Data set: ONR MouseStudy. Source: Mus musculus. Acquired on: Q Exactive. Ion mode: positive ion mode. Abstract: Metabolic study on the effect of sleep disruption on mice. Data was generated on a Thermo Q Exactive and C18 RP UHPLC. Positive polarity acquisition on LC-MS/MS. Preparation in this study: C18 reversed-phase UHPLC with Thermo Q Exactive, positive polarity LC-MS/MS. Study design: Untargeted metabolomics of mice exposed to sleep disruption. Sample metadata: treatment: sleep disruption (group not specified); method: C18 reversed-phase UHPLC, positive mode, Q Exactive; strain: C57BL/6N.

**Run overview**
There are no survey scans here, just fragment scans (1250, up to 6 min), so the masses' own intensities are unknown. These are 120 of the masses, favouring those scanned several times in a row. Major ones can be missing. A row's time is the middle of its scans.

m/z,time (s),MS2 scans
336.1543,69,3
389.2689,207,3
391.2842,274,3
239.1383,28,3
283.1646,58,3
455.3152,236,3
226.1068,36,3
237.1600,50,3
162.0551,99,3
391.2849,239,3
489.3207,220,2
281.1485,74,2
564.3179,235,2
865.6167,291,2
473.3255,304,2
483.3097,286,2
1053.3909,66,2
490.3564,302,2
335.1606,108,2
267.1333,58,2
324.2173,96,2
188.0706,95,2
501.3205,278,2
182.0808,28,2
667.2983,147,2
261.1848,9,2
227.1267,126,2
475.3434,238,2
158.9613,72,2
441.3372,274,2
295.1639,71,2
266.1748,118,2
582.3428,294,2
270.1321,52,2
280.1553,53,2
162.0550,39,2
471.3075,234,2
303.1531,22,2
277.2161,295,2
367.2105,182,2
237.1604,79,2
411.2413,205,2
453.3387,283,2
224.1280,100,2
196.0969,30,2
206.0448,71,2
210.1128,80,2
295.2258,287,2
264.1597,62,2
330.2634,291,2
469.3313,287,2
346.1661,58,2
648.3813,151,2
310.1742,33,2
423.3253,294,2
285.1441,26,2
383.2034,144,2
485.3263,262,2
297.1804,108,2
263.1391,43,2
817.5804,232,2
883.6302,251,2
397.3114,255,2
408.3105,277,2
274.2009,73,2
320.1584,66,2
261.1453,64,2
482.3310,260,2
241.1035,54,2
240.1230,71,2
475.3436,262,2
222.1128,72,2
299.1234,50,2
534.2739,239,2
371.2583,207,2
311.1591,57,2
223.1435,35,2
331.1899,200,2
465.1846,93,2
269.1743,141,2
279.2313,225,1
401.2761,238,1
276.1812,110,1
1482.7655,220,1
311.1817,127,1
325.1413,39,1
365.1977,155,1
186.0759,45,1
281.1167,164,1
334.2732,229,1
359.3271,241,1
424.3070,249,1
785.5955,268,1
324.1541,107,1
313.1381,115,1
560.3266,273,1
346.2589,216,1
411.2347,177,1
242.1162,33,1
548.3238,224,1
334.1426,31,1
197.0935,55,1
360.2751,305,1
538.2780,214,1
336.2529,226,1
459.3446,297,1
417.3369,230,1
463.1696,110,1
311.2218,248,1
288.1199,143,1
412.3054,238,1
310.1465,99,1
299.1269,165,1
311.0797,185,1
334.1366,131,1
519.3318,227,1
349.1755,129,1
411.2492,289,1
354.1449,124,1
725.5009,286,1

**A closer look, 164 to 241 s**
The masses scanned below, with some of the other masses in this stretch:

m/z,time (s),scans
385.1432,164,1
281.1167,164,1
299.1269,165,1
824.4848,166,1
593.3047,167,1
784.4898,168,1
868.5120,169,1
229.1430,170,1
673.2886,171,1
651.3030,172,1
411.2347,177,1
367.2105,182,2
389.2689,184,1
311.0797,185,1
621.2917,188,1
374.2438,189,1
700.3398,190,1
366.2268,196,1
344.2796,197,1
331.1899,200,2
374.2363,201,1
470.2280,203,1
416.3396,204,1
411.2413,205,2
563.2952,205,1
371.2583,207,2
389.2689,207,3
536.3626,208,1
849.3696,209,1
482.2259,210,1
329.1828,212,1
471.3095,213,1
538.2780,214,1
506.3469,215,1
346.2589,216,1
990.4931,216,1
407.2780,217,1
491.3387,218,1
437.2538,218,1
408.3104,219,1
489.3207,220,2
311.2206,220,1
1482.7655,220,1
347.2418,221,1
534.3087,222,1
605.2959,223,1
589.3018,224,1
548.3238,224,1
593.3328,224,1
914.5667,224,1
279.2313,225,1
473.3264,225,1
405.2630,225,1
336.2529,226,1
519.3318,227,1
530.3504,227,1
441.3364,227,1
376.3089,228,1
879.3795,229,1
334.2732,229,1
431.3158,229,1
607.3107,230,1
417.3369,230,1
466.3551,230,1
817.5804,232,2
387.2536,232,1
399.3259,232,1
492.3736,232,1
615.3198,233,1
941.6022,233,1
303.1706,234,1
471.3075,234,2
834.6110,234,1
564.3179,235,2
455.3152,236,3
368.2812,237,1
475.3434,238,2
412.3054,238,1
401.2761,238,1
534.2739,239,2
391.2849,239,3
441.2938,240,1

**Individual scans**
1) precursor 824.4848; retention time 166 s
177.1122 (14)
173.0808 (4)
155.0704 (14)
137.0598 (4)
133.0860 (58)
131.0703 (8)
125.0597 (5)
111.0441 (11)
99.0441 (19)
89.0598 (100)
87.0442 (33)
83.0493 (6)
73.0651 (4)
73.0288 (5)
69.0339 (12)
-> Ion formula probably C36H74NO19+. Confidence 0.59.
Peak formulas, by exact mass:
69.0339 = C4H5O+
73.0288 = C3H5O2+
73.0651 = C4H9O+
83.0493 = C5H7O+
87.0442 = C4H7O2+
89.0598 = C4H9O2+
99.0441 = C5H7O2+
111.0441 = C6H7O2+
125.0597 = C7H9O2+
131.0703 = C6H11O3+
137.0598 = C8H9O2+
155.0704 = C8H11O3+
173.0808 = C8H13O4+
177.1122 = C8H17O4+
Possible structures for C36H70O19 [M+NH4]+ (probability):
OCCOCCOCCOCCOCCOCCOCCOCCOC1COC2C(OCCOCCOCCOCCOCCOCCOCCO)COC12 (in silico): 0.09
OCCOCCOCCOCCOCCOCCOCCOCCOCCOC1COC2C(OCCOCCOCCOCCOCCOCCO)COC12 (in silico): 0.03
something else: 0.88

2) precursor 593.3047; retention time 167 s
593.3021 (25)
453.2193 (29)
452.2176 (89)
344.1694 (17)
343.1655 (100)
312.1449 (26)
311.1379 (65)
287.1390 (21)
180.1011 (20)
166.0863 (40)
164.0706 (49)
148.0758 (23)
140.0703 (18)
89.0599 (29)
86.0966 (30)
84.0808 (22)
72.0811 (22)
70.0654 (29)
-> Small ions: 89.0599 C4H9O2+, 86.0966 C5H12N+, 84.0808 C5H10N+, 72.0811 C4H10N+, 70.0654 C4H8N+. Formula: undetermined. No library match.

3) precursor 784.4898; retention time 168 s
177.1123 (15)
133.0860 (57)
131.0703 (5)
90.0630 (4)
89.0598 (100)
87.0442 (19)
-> Likely HO-PEG17-OH, OCCOCCOCCOCCOCCOCCOCCOCCOCCOCCOCCOCCOCCOCCOCCOCCOCCO (C34H70O18, [M+NH4]+). Confidence 0.87.
Peak formulas, by exact mass:
87.0442 = C4H7O2+
89.0598 = C4H9O2+
131.0703 = C6H11O3+
177.1123 = C8H17O4+
Possible structures for C34H70O18 [M+NH4]+ (probability):
HO-PEG17-OH, OCCOCCOCCOCCOCCOCCOCCOCCOCCOCCOCCOCCOCCOCCOCCOCCOCCO: 0.87
something else: 0.13

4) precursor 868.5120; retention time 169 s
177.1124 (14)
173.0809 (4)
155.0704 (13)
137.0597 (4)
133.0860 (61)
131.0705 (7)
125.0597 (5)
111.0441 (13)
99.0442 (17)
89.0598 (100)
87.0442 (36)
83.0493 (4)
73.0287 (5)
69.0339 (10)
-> Ion formula probably C44H74N3O14+. This ion alone may not settle the call. Confidence 0.53.
Peak formulas, by exact mass:
69.0339 = C4H5O+
73.0287 = C3H5O2+
83.0493 = C5H7O+
87.0442 = C4H7O2+
89.0598 = C4H9O2+
99.0442 = C5H7O2+
111.0441 = C6H7O2+
125.0597 = C7H9O2+
131.0705 = C6H11O3+
137.0597 = C8H9O2+
155.0704 = C8H11O3+
173.0809 = C8H13O4+
177.1124 = C8H17O4+

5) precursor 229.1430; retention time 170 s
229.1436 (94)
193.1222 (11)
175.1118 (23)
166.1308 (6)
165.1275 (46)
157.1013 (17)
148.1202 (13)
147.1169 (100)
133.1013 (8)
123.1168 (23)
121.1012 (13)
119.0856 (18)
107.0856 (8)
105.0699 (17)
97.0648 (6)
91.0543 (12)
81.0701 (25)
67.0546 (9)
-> Likely the lipid FA 12:2;O2 (C12H20O4, [M+H]+). Confidence 0.77.
Peak formulas, by exact mass:
67.0546 = C5H7+
81.0701 = C6H9+
91.0543 = C7H7+
97.0648 = C6H9O+
105.0699 = C8H9+
107.0856 = C8H11+
119.0856 = C9H11+
123.1168 = C9H15+
147.1169 = C11H15+
157.1013 = C12H13+
165.1275 = C11H17O+ (CH2O2 + H2O lost)
175.1118 = C12H15O+ (3 H2O lost)
193.1222 = C12H17O2+ (2 H2O lost)
229.1436 = precursor

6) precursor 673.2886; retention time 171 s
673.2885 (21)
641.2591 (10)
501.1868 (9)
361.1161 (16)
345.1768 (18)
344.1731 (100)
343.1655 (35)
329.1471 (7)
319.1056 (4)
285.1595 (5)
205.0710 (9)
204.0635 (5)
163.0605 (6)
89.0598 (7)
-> Ion formula probably C34H42N4NaO9+. This scan alone may not settle the call. Confidence 0.65.
Peak formulas, by exact mass:
204.0635 = C9H11NNaO3+
344.1731 = C20H23N3NaO+
641.2591 = C33H38N4NaO8+ (CH4O lost)
673.2885 = precursor

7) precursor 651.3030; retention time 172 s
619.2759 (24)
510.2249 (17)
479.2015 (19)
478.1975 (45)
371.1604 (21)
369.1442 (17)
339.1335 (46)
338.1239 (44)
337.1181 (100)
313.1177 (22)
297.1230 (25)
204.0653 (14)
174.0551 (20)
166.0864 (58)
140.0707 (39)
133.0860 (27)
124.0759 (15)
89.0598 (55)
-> Likely formula C34H42N4O9 ([M+H]+, ion C34H43N4O9+). Confidence 0.87.
Peak formulas, by exact mass:
124.0759 = C7H10NO+
140.0707 = C7H10NO2+
166.0864 = C9H12NO2+
174.0551 = C10H8NO2+
204.0653 = C11H10NO3+
297.1230 = C17H17N2O3+
313.1177 = C17H17N2O4+
337.1181 = C19H17N2O4+
339.1335 = C19H19N2O4+
369.1442 = C20H21N2O5+
371.1604 = C20H23N2O5+
478.1975 = C26H28N3O6+
619.2759 = C33H39N4O8+ (CH4O lost)

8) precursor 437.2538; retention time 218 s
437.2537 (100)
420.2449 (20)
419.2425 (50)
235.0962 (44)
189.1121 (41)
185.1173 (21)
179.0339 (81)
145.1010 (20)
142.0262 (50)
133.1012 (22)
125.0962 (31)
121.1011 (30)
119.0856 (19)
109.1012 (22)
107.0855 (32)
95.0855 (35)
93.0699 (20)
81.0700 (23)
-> Neutral losses: H2O to 419.2425. Small ions: 145.1010 C11H13+, 119.0856 C9H11+, 109.1012 C8H13+, 107.0855 C8H11+, 95.0855 C7H11+, 93.0699 C7H9+, 81.0700 C6H9+. Formula: undetermined. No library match.

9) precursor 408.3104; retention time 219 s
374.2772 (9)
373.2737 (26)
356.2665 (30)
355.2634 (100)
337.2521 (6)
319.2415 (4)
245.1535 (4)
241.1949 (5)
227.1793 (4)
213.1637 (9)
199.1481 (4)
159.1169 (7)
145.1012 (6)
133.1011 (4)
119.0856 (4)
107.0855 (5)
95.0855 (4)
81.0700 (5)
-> [M+NH4]+ of C24H38O4; a weak lead is 7alpha-hydroxy-3-oxo-5beta-cholan-24-oate, CC(CCC(=O)O)C1CCC2C3C(O)CC4CC(=O)CCC4(C)C3CCC12C or something close to it. Confidence 0.69. Class: Steroids and steroid derivatives.
Peak formulas, by exact mass:
81.0700 = C6H9+
95.0855 = C7H11+
107.0855 = C8H11+
119.0856 = C9H11+
145.1012 = C11H13+
159.1169 = C12H15+
199.1481 = C15H19+
213.1637 = C16H21+
319.2415 = C24H31+
337.2521 = C24H33O+
355.2634 = C24H35O2+ (2 H2O + NH3 lost)
373.2737 = C24H37O3+ (H2O + NH3 lost)

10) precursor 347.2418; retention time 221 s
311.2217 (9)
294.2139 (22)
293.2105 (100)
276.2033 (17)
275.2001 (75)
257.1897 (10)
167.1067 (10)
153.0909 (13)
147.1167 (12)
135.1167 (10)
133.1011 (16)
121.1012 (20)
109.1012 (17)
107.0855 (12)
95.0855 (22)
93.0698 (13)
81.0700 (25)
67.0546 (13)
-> Likely formula C18H34O6 ([M+H]+, ion C18H35O6+). Confidence 1.00. Class: Fatty Acyls.
Peak formulas, by exact mass:
67.0546 = C5H7+
81.0700 = C6H9+
93.0698 = C7H9+
95.0855 = C7H11+
107.0855 = C8H11+
109.1012 = C8H13+
135.1167 = C10H15+
147.1167 = C11H15+
153.0909 = C9H13O2+
167.1067 = C10H15O2+
257.1897 = C18H25O+
275.2001 = C18H27O2+
293.2105 = C18H29O3+ (3 H2O lost)
311.2217 = C18H31O4+ (2 H2O lost)

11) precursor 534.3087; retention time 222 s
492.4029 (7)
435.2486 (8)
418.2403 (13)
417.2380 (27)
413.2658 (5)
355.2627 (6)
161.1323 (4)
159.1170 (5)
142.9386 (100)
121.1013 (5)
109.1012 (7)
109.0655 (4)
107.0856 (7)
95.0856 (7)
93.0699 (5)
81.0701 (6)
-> Small ions: 159.1170 C12H15+, 109.1012 C8H13+, 107.0856 C8H11+, 95.0856 C7H11+, 81.0701 C6H9+. Formula: undetermined. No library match.

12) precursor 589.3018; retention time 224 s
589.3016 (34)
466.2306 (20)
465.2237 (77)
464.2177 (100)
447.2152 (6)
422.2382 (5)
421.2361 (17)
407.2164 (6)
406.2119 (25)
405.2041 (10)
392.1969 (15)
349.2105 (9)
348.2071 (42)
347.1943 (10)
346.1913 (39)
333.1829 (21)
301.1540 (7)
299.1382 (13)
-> Likely formula C33H40N4O6 ([M+H]+, ion C33H41N4O6+). Confidence 0.83. Class: Tetrapyrroles and derivatives.
Peak formulas, by exact mass:
299.1382 = C17H19N2O3+
301.1540 = C17H21N2O3+
346.1913 = C22H24N3O+
348.2071 = C22H26N3O+
392.1969 = C23H26N3O3+
406.2119 = C24H28N3O3+
447.2152 = C28H31O5+
464.2177 = C26H30N3O5+
465.2237 = C26H31N3O5+•
589.3016 = precursor
Possible structures for C33H40N4O6 [M+H]+ (probability):
CC=C1C(=CC2=NC(=Cc3[nH]c(CC4NC(=O)C(CC)=C4C)c(C)c3CCC(=O)O)C(CCC(=O)O)=C2C)NC(=O)C1C (in silico): 0.10
something else: 0.90

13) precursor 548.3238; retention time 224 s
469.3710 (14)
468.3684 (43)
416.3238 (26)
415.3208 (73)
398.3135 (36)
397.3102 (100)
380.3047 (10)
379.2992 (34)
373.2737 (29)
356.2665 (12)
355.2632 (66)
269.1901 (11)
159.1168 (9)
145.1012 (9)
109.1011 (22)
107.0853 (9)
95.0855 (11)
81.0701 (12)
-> Ion formula probably C27H50NO8S+.

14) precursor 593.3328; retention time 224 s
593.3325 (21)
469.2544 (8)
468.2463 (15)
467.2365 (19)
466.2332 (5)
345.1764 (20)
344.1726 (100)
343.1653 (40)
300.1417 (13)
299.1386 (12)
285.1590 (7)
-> Likely formula C33H44N4O6 ([M+H]+, ion C33H45N4O6+). Confidence 0.72. Class: Tetrapyrroles and derivatives.
Peak formulas, by exact mass:
285.1590 = C17H21N2O2+
299.1386 = C17H19N2O3+
300.1417 = C12H20N4O5+•
343.1653 = C19H23N2O4+
344.1726 = C19H24N2O4+•
466.2332 = C26H32N3O5+
468.2463 = C26H34N3O5+
593.3325 = precursor
Possible structures for C33H44N4O6 [M+H]+ (probability):
CCC1=C(C)C(Cc2[nH]c(C=C3N=C(CC4NC(=O)C(C)C4CC)C(C)=C3CCC(=O)O)c(CCC(=O)O)c2C)NC1=O (in silico): 0.16
something else: 0.84

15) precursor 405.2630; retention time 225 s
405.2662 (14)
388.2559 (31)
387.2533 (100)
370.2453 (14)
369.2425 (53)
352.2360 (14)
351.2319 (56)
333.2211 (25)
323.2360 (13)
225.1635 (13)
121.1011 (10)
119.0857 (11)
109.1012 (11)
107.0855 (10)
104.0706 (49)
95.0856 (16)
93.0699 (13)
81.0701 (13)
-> [M+H]+ of C24H36O5; probably 3a-7,12-diketo-cholanic-acid, CC(CCC(=O)O)C1CCC2C3C(=O)CC4CC(O)CCC4(C)C3CC(=O)C12C or a near isomer. Confidence 0.78. Class: Steroids and steroid derivatives. This scan alone may not settle the call.
Peak formulas, by exact mass:
81.0701 = C6H9+
93.0699 = C7H9+
95.0856 = C7H11+
107.0855 = C8H11+
109.1012 = C8H13+
119.0857 = C9H11+
225.1635 = C17H21+
323.2360 = C23H31O+
333.2211 = C24H29O+
351.2319 = C24H31O2+ (3 H2O lost)
369.2425 = C24H33O3+ (2 H2O lost)
387.2533 = C24H35O4+ (H2O lost)
405.2662 = precursor
Possible structures for C24H36O5 [M+H]+ (probability):
3a-7,12-diketo-cholanic-acid, CC(CCC(=O)O)C1CCC2C3C(=O)CC4CC(O)CCC4(C)C3CC(=O)C12C: 0.41
CC(CCC(=O)O)C1CC(=O)C2=C3CCC4CC(O)CCC4(C)C3CC(O)C21C: 0.05
CC12CCC(O)CC1CC(=O)C1(C)C2CC(=O)C2(C)C(CCCC(=O)O)CCC21: 0.04
3alpha-Hydroxy-11,12-dioxo-5beta-cholan-24-oic Acid, CC(CCC(=O)O)C1CCC2C3CCC4CC(O)CCC4(C)C3C(=O)C(=O)C12C: 0.04
2beta,3beta-Dihydroxy-6-oxo-5alpha-chol-7-en-24-oic acid, CC(CCC(=O)O)C1CCC2C3=CC(=O)C4CC(O)C(O)CC4(C)C3CCC21C: 0.03
something else: 0.43

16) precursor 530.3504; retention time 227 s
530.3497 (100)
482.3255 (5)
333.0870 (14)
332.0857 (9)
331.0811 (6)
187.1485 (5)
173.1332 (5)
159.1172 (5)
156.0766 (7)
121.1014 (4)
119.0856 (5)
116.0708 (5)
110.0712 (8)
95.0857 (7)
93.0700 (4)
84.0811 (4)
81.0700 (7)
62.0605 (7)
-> Ion formula probably C28H52NO6S+. This scan alone may not settle the call. Confidence 0.77.
Peak formulas, by exact mass:
62.0605 = C2H8NO+
81.0700 = C6H9+
84.0811 = C5H10N+
93.0700 = C7H9+
95.0857 = C7H11+
116.0708 = C5H10NO2+
119.0856 = C9H11+
159.1172 = C12H15+
173.1332 = C13H17+
187.1485 = C14H19+
530.3497 = precursor

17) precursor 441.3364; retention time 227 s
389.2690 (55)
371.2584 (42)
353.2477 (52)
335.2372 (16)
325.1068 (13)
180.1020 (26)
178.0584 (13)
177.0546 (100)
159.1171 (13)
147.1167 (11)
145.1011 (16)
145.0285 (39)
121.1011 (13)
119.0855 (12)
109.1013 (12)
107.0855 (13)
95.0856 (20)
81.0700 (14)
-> Ion formula C29H45O3+; adduct and structure open. This scan alone may not settle the call. Confidence 0.96.
Peak formulas, by exact mass:
81.0700 = C6H9+
95.0856 = C7H11+
107.0855 = C8H11+
109.1013 = C8H13+
119.0855 = C9H11+
145.0285 = C9H5O2+
145.1011 = C11H13+
147.1167 = C11H15+
159.1171 = C12H15+
177.0546 = C10H9O3+
353.2477 = C24H33O2+ (C5H12O lost)
371.2584 = C24H35O3+ (C5H10 lost)

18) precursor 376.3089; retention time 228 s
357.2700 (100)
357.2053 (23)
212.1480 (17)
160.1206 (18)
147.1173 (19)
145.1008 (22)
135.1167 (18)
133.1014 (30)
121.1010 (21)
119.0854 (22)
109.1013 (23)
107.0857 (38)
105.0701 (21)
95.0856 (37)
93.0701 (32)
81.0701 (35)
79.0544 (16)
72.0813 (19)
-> Small ions: 147.1173 C11H15+, 145.1008 C11H13+, 135.1167 C10H15+, 119.0854 C9H11+, 109.1013 C8H13+, 107.0857 C8H11+, 105.0701 C8H9+, 95.0856 C7H11+, 93.0701 C7H9+, 81.0701 C6H9+, 79.0544 C6H7+, 72.0813 C4H10N+. Formula: undetermined. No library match.

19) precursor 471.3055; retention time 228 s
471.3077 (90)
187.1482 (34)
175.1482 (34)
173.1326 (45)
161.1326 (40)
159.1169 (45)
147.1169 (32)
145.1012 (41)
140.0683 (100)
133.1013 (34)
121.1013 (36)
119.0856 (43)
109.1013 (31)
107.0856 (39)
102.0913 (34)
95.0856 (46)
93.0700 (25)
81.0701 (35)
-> Small ions: 173.1326 C13H17+, 161.1326 C12H17+, 159.1169 C12H15+, 147.1169 C11H15+, 145.1012 C11H13+, 119.0856 C9H11+, 109.1013 C8H13+, 107.0856 C8H11+, 95.0856 C7H11+, 93.0700 C7H9+, 81.0701 C6H9+. Formula: undetermined. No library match.

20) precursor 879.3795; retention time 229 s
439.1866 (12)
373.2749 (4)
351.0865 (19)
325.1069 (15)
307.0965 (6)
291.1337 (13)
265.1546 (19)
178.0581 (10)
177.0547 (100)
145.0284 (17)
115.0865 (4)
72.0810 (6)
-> Ion formula probably C48H55N4O12+. Confidence 0.89.
Peak formulas, by exact mass:
72.0810 = C4H10N+
115.0865 = C5H11N2O+
145.0284 = C9H5O2+
177.0547 = C10H9O3+
265.1546 = C14H21N2O3+
291.1337 = C15H19N2O4+
373.2749 = C24H37O3+
439.1866 = C24H27N2O6+

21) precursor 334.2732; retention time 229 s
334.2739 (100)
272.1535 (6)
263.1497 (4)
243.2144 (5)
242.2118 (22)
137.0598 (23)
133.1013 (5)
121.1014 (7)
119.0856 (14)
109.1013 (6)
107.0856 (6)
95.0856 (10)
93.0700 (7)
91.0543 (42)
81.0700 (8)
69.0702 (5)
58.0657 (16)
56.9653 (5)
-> Likely formula C21H36NO2 ([M]+, ion C21H36NO2+). Confidence 0.86.
Peak formulas, by exact mass:
58.0657 = C3H8N+
69.0702 = C5H9+
81.0700 = C6H9+
91.0543 = C7H7+
93.0700 = C7H9+
95.0856 = C7H11+
107.0856 = C8H11+
109.1013 = C8H13+
119.0856 = C9H11+
137.0598 = C8H9O2+
242.2118 = C14H28NO2+ (C7H8 lost)
334.2739 = precursor
Possible structures for C21H36NO2 [M]+ (probability):
C[N+](C)(CCCCCCCCCCCC(=O)O)Cc1ccccc1 (in silico): 0.22
something else: 0.78

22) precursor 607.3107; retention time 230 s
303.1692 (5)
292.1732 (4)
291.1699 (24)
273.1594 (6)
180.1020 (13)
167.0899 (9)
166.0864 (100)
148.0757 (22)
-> Ion formula probably C33H43N4O7+. Confidence 0.88. Class: Tetrapyrroles and derivatives.
Peak formulas, by exact mass:
148.0757 = C9H10NO+
166.0864 = C9H12NO2+
180.1020 = C10H14NO2+
273.1594 = C16H21N2O2+
291.1699 = C16H23N2O3+
303.1692 = C17H23N2O3+

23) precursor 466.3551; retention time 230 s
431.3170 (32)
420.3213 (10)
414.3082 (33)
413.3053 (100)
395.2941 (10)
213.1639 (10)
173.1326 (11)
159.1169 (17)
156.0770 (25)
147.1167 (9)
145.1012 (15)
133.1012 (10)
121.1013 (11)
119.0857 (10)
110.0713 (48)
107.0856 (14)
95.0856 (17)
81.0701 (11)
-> Neutral losses: H2O + NH3 to 431.3170. Small ions: 173.1326 C13H17+, 159.1169 C12H15+, 147.1167 C11H15+, 145.1012 C11H13+, 119.0857 C9H11+, 107.0856 C8H11+, 95.0856 C7H11+, 81.0701 C6H9+. Formula: undetermined. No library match.

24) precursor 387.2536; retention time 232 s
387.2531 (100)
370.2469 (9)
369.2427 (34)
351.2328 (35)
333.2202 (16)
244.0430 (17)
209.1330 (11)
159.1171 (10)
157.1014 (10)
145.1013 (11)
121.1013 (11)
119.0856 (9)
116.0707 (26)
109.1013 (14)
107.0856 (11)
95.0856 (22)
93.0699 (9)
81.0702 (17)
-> Neutral losses: H2O to 369.2427, 2 H2O to 351.2328. Small ions: 159.1171 C12H15+, 157.1014 C12H13+, 145.1013 C11H13+, 119.0856 C9H11+, 116.0707 C5H10NO2+, 109.1013 C8H13+, 107.0856 C8H11+, 95.0856 C7H11+, 93.0699 C7H9+, 81.0702 C6H9+. Formula: undetermined. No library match.

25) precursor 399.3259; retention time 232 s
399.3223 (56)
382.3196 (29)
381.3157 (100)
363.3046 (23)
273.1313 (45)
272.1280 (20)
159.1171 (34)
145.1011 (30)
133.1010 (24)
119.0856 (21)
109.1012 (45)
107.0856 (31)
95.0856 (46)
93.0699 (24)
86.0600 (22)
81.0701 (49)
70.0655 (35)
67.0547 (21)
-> Neutral losses: H2O to 381.3157, 2 H2O to 363.3046. Small ions: 159.1171 C12H15+, 145.1011 C11H13+, 119.0856 C9H11+, 109.1012 C8H13+, 107.0856 C8H11+, 95.0856 C7H11+, 93.0699 C7H9+, 86.0600 C4H8NO+, 81.0701 C6H9+, 70.0655 C4H8N+, 67.0547 C5H7+. Formula: undetermined. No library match.

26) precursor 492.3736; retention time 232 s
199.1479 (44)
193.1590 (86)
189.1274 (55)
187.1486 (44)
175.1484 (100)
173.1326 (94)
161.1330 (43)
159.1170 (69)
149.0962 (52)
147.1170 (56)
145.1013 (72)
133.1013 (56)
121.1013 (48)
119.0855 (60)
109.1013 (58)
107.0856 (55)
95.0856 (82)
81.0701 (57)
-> Small ions: 173.1326 C13H17+, 161.1330 C12H17+, 159.1170 C12H15+, 147.1170 C11H15+, 145.1013 C11H13+, 119.0855 C9H11+, 109.1013 C8H13+, 107.0856 C8H11+, 95.0856 C7H11+, 81.0701 C6H9+. Formula: undetermined. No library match.

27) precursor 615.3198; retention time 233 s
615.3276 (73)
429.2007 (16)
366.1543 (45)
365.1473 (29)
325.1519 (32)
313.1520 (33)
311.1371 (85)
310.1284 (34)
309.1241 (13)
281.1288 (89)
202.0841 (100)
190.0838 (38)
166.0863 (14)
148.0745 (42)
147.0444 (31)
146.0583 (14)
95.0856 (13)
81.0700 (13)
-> Small ions: 95.0856 C7H11+, 81.0700 C6H9+. Formula: undetermined. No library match.

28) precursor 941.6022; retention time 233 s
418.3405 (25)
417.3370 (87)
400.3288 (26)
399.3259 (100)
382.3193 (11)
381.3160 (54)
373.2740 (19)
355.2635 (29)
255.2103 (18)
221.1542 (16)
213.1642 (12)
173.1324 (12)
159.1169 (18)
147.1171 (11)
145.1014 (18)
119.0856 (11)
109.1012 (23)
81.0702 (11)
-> Small ions: 173.1324 C13H17+, 159.1169 C12H15+, 147.1171 C11H15+, 145.1014 C11H13+, 119.0856 C9H11+, 109.1012 C8H13+, 81.0702 C6H9+. Formula: undetermined. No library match.

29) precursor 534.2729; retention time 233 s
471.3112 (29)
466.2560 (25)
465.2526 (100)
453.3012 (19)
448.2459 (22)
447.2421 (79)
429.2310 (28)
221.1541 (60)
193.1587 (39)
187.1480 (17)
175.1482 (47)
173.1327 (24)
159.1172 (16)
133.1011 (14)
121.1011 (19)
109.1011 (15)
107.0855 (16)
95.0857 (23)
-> Ion formula probably C25H44NO9S+. Confidence 0.69.
Peak formulas, by exact mass:
95.0857 = C7H11+
107.0855 = C8H11+
109.1011 = C8H13+
159.1172 = C12H15+
173.1327 = C13H17+
175.1482 = C13H19+
187.1480 = C14H19+
193.1587 = C13H21O+
221.1541 = C14H21O2+
429.2310 = C22H37O6S+
447.2421 = C22H39O7S+ (C3H5NO2 lost)
465.2526 = C22H41O8S+ (C3H3NO lost)

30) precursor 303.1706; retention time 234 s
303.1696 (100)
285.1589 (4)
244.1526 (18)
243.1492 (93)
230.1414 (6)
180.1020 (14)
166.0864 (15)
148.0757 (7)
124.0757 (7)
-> [M+H]+ of C17H22N2O3; a weak lead is CCC1=C(C)C(=O)NC1=Cc1[nH]c(C)c(CCC(=O)O)c1C or something close to it. Confidence 0.52. Class: Tetrapyrroles and derivatives.
Peak formulas, by exact mass:
124.0757 = C7H10NO+
148.0757 = C9H10NO+
166.0864 = C9H12NO2+
180.1020 = C10H14NO2+
243.1492 = C15H19N2O+ (C2H4O2 lost)
285.1589 = C17H21N2O2+ (H2O lost)
303.1696 = precursor
Possible structures for C17H22N2O3 [M+H]+ (probability):
CCC1=C(C)C(=O)NC1=Cc1[nH]c(C)c(CCC(=O)O)c1C: 0.15
CCC1=C(CC)C(=Cc2[nH]cc(CCC(=O)O)c2C)NC1=O: 0.05
CCC1=C(C)C(=O)NC1=Cc1cc(C)c(CCCC(=O)O)[nH]1: 0.04
something else: 0.76

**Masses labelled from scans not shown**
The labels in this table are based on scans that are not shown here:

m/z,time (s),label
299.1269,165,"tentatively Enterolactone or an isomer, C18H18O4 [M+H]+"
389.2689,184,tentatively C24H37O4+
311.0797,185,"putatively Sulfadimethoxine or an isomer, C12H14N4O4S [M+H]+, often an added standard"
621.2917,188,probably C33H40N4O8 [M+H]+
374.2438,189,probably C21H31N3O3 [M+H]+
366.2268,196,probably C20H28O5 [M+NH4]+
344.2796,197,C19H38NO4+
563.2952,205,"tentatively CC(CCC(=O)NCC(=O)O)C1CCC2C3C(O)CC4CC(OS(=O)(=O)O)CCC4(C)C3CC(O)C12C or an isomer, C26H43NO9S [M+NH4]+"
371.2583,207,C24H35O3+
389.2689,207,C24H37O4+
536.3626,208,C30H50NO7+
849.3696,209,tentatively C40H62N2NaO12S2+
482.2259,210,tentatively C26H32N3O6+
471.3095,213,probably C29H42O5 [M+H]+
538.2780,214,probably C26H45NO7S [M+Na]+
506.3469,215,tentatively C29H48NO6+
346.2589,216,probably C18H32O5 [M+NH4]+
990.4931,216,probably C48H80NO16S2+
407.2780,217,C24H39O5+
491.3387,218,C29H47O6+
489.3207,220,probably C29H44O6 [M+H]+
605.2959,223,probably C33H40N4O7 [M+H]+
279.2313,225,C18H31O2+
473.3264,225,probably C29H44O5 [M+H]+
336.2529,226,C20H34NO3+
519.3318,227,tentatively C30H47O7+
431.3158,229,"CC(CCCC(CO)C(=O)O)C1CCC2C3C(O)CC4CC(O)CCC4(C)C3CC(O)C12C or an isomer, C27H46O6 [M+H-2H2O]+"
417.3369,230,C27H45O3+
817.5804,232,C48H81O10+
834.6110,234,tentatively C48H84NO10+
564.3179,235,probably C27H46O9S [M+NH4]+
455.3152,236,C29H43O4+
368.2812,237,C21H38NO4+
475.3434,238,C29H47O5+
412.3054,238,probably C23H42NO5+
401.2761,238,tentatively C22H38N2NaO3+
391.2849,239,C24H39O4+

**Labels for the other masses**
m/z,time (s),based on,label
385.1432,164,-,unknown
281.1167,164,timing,probably [M+H-H2O]+ of the molecule that gives 299.1269 (tentatively Enterolactone or an isomer)
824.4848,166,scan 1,"tentatively C36H74NO19+, in a PEG-type series, so probably a contaminant"
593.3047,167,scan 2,unknown
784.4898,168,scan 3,"likely HO-PEG17-OH, C34H70O18 [M+NH4]+, usually a lab contaminant"
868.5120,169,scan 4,tentatively C44H74N3O14+
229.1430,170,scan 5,"likely FA 12:2;O2, C12H20O4 [M+H]+"
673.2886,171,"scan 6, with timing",probably [M+Na]+ of the molecule that gives 651.3030 (C34H42N4O9)
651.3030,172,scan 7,probably C34H42N4O9 [M+H]+
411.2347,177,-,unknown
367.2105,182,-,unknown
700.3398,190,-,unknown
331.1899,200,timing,probably [M+H-H2O]+ of the molecule that gives 366.2268 (C20H28O5)
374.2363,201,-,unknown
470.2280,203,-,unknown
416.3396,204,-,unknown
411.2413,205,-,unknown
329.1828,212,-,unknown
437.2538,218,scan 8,unknown
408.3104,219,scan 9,"tentatively 7alpha-hydroxy-3-oxo-5beta-cholan-24-oate or an isomer, C24H38O4 [M+NH4]+"
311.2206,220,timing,probably [M+H-2H2O]+ of the molecule that gives 347.2418 (C18H34O6)
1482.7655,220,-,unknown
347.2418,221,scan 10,probably C18H34O6 [M+H]+
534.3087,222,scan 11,unknown
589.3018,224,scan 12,probably C33H40N4O6 [M+H]+
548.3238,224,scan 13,tentatively C27H50NO8S+
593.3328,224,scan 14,probably C33H44N4O6 [M+H]+
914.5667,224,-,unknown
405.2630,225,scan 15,"likely 3a-7,12-diketo-cholanic-acid or an isomer, C24H36O5 [M+H]+"
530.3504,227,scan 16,tentatively C28H52NO6S+
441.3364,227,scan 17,probably C29H45O3+
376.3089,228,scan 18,unknown
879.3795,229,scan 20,tentatively C48H55N4O12+
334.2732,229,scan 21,probably C21H36NO2 [M]+
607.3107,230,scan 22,tentatively C33H43N4O7+
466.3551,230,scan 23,unknown
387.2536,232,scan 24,unknown
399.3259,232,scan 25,unknown
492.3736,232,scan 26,unknown
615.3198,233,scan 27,unknown
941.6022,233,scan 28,unknown
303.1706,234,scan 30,"tentatively CCC1=C(C)C(=O)NC1=Cc1[nH]c(C)c(CCC(=O)O)c1C or an isomer, C17H22N2O3 [M+H]+"
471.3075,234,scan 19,unknown
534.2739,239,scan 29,tentatively C25H44NO9S+
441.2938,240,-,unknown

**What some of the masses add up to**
- At 165 s, 2 masses probably come from one molecule, tentatively Enterolactone or an isomer (C18H18O4): 299.1269 [M+H]+ and 281.1167 [M+H-H2O]+.
- At 172 s, 2 masses probably come from one molecule, C34H42N4O9: 651.3030 [M+H]+ and 673.2886 [M+Na]+.
- At 196 s, 2 masses probably come from one molecule, C20H28O5: 366.2268 [M+NH4]+ and 331.1899 [M+H-H2O]+.
- At 221 s, 2 masses probably come from one molecule, C18H34O6: 347.2418 [M+H]+ and 311.2206 [M+H-2H2O]+.